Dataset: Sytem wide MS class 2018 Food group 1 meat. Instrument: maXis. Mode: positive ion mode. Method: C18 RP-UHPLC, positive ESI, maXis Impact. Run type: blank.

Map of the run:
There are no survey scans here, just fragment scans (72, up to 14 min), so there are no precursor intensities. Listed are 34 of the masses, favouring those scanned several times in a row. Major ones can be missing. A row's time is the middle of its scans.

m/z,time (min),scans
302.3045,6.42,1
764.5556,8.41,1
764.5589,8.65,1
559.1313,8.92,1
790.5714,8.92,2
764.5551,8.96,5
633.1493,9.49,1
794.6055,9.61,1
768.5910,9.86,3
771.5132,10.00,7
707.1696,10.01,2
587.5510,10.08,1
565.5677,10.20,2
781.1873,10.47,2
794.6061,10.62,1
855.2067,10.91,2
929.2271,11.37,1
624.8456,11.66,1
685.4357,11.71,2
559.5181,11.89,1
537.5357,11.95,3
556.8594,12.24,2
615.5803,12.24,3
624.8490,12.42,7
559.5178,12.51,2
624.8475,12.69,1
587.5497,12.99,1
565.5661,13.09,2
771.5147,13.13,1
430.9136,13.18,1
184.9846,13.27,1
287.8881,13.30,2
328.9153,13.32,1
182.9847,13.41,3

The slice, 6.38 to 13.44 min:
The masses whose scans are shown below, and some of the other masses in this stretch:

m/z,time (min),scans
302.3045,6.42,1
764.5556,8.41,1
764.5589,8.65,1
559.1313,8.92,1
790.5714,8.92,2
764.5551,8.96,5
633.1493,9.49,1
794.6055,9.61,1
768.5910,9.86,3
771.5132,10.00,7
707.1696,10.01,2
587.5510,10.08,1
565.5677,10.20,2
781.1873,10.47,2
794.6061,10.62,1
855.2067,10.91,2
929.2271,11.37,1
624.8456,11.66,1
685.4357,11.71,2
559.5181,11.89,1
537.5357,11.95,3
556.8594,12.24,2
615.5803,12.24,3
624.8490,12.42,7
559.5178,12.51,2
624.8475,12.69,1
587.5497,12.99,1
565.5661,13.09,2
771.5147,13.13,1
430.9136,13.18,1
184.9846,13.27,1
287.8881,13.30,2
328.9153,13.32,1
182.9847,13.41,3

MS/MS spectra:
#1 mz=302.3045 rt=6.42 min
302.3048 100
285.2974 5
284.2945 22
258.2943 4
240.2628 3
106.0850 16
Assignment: Ion formula C18H40NO2+; adduct and structure open.

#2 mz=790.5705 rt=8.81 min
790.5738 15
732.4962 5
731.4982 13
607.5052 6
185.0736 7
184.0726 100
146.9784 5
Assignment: Tentative composition C44H82NNaO7P+. Confidence 0.74. Class: Glycerophospholipids.
Assigned peaks: 731.4982 = C41H73NaO7P+ (loss of C3H9N); 732.4962 = C40H72NNaO7P+ (loss of C4H10); 790.5738 = C44H82NNaO7P+ (precursor)

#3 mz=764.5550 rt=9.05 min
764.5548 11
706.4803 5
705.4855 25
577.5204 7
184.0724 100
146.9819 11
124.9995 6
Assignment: Tentative composition C42H80NNaO7P+. Confidence 0.64.
Assigned peaks: 146.9819 = C2H5NaO4P+; 577.5204 = C37H69O4+ (loss of C5H11NNaO3P); 705.4855 = C39H71NaO7P+ (loss of C3H9N); 706.4803 = C38H70NNaO7P+ (loss of C4H10); 764.5548 = C42H80NNaO7P+ (precursor)

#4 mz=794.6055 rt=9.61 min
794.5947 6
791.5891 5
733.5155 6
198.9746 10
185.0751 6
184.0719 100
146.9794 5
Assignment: Ion formula C46H85NO7P+; adduct and structure open. This scan alone may not settle the call.

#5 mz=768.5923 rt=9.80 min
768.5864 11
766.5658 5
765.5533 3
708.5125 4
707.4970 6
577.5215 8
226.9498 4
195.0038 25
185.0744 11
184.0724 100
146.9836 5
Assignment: Ion formula C44H83NO7P+; adduct and structure open. Confidence 0.94. Class: Glycerophospholipids. This scan alone may not settle the call.
Assigned peaks: 146.9836 = C4H4O4P+; 184.0724 = C5H15NO4P+; 577.5215 = C37H69O4+ (loss of C7H14NO3P); 768.5864 = C44H83NO7P+ (precursor)

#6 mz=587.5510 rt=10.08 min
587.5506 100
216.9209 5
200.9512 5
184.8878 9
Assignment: Likely inorganic or metal-containing ion. This scan alone may not settle the call. Confidence 0.78.

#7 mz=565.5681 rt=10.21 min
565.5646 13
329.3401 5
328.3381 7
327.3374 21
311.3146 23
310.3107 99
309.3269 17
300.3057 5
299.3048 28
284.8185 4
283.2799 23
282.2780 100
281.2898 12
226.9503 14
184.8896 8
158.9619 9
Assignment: [M+H]+ of C36H72N2O2; a weak lead is N-[2-(hexadecanoylamino)ethyl]octadecanamide, CCCCCCCCCCCCCCCCCC(=O)NCCNC(=O)CCCCCCCCCCCCCCC or something close to it. Confidence 0.52. Class: Fatty Acyls.
Assigned peaks: 282.2780 = C18H36NO+; 299.3048 = C18H39N2O+; 309.3269 = C20H41N2+; 310.3107 = C20H40NO+; 327.3374 = C20H43N2O+; 565.5646 = C36H73N2O2+ (precursor)
Possible structures for C36H72N2O2 [M+H]+ (probability): N-[2-(hexadecanoylamino)ethyl]octadecanamide, CCCCCCCCCCCCCCCCCC(=O)NCCNC(=O)CCCCCCCCCCCCCCC (0.42); not listed (0.58)

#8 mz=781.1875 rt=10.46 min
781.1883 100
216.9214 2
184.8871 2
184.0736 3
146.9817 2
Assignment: Likely siloxane background ion. This scan alone may not settle the call. Confidence 0.93.

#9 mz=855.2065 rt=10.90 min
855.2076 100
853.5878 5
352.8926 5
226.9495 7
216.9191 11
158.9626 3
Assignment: Likely siloxane background ion. This scan alone may not settle the call. Confidence 0.93.

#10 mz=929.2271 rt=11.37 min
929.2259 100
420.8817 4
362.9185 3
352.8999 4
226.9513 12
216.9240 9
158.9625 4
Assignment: Likely siloxane background ion. This scan alone may not settle the call. Confidence 0.93.

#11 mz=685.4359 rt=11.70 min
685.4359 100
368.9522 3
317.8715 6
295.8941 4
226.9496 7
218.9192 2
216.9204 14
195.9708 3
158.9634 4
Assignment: Ion formula C42H63NaO4P+; adduct and structure open. Another ion of the same compound would help confirm this.

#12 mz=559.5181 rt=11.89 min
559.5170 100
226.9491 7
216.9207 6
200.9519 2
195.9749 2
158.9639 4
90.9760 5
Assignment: Ion formula C34H68N2NaO2+; adduct and structure open. Another ion of the same compound would help confirm this.

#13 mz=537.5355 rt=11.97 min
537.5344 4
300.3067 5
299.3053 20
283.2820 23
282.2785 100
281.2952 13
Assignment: [M+H]+ of C34H68N2O2; a weak lead is N-[2-(hexadecanoylamino)ethyl]hexadecanamide, CCCCCCCCCCCCCCCC(=O)NCCNC(=O)CCCCCCCCCCCCCCC or something close to it. Confidence 0.68.
Assigned peaks: 281.2952 = C18H37N2+; 282.2785 = C18H36NO+; 299.3053 = C18H39N2O+; 537.5344 = C34H69N2O2+ (precursor)

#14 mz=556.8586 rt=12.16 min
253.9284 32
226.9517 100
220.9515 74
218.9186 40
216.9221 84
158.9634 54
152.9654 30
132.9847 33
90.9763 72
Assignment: Likely inorganic or metal-containing ion. Confidence 0.80.

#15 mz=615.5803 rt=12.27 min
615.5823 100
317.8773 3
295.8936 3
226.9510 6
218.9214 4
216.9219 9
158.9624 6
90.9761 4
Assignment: Likely inorganic or metal-containing ion. Confidence 0.80.

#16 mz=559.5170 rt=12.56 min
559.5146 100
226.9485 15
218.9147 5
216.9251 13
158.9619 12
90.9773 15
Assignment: Likely inorganic or metal-containing ion. Confidence 0.80.

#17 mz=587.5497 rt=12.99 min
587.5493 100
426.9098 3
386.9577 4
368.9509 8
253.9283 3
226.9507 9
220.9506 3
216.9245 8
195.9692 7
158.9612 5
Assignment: Likely inorganic or metal-containing ion. Confidence 0.80.

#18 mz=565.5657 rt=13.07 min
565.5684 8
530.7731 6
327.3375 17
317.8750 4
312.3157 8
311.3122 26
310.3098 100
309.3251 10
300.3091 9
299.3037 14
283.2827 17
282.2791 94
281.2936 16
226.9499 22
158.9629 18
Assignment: [M+H]+ of C36H72N2O2; a weak lead is N-[2-(hexadecanoylamino)ethyl]octadecanamide, CCCCCCCCCCCCCCCCCC(=O)NCCNC(=O)CCCCCCCCCCCCCCC or something close to it. This scan alone may not settle the call. Confidence 0.69.
Assigned peaks: 281.2936 = C18H37N2+; 282.2791 = C18H36NO+; 309.3251 = C20H41N2+; 310.3098 = C20H40NO+; 327.3375 = C20H43N2O+; 565.5684 = C36H73N2O2+ (precursor)

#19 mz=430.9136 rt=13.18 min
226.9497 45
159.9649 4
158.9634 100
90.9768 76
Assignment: Likely salt cluster ion. Confidence 0.80.

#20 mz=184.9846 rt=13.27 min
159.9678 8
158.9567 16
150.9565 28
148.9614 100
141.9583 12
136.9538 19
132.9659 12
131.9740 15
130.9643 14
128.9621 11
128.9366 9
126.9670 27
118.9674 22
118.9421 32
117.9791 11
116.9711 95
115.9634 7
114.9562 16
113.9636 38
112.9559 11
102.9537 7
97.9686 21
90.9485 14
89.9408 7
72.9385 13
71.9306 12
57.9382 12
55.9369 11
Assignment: Likely inorganic or metal-containing ion. Confidence 0.80.

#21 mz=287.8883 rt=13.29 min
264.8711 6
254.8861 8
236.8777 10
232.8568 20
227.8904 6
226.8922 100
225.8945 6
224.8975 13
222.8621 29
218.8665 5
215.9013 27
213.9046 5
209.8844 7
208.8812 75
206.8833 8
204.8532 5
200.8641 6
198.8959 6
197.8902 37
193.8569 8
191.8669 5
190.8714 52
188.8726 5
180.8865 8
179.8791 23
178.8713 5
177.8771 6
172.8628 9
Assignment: Likely inorganic or metal-containing ion. Confidence 0.80.

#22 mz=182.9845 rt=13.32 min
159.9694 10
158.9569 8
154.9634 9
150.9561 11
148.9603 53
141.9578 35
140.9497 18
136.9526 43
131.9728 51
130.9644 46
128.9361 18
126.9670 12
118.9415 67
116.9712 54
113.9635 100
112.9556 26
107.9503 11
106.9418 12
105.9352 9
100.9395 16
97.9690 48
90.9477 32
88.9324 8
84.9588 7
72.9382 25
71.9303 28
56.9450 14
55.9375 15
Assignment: Likely inorganic or metal-containing ion. Confidence 0.80.

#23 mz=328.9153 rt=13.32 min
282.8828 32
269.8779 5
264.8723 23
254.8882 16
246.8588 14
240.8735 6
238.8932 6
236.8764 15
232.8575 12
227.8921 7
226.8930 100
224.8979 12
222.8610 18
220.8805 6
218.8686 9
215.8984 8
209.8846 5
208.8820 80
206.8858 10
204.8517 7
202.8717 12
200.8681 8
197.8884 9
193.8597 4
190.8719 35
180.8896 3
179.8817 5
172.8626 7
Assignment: Likely inorganic or metal-containing ion. Confidence 0.80.

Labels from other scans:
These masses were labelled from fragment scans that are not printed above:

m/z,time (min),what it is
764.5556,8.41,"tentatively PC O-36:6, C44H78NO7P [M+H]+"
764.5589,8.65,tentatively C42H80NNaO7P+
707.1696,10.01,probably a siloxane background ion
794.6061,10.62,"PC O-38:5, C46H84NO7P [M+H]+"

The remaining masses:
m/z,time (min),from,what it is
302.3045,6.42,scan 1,probably C18H40NO2+
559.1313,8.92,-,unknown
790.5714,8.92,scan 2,tentatively C44H82NNaO7P+
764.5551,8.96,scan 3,tentatively C42H80NNaO7P+
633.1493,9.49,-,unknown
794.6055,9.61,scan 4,probably C46H85NO7P+
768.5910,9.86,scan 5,probably C44H83NO7P+
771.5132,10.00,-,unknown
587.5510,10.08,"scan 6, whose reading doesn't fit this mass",unknown
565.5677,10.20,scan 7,"tentatively N-[2-(hexadecanoylamino)ethyl]octadecanamide or an isomer, C36H72N2O2 [M+H]+, usually a lab contaminant"
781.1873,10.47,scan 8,probably a siloxane background ion
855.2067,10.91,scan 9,probably a siloxane background ion
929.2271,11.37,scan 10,probably a siloxane background ion
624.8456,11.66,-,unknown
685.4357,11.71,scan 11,probably C42H63NaO4P+
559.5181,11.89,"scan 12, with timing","probably [M+Na]+ of the molecule that gives 537.5357 (tentatively N-[2-(hexadecanoylamino)ethyl]hexadecanamide or an isomer), usually a lab contaminant"
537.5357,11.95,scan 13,"tentatively N-[2-(hexadecanoylamino)ethyl]hexadecanamide or an isomer, C34H68N2O2 [M+H]+, usually a lab contaminant"
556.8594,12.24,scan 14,probably an inorganic or metal-containing ion
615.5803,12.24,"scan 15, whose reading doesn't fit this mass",unknown
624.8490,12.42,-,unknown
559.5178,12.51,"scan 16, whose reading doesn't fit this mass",unknown
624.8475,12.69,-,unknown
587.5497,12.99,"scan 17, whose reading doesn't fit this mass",unknown
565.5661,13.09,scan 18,"tentatively N-[2-(hexadecanoylamino)ethyl]octadecanamide or an isomer, C36H72N2O2 [M+H]+, usually a lab contaminant"
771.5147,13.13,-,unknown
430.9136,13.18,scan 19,probably a salt cluster ion
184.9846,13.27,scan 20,probably an inorganic or metal-containing ion
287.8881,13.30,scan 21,probably an inorganic or metal-containing ion
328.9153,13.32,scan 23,probably an inorganic or metal-containing ion
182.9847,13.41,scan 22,probably an inorganic or metal-containing ion

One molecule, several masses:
- At 11.95 min, 2 masses probably come from one molecule, tentatively N-[2-(hexadecanoylamino)ethyl]hexadecanamide or an isomer (C34H68N2O2), usually a lab contaminant: 537.5357 [M+H]+ and 559.5181 [M+Na]+.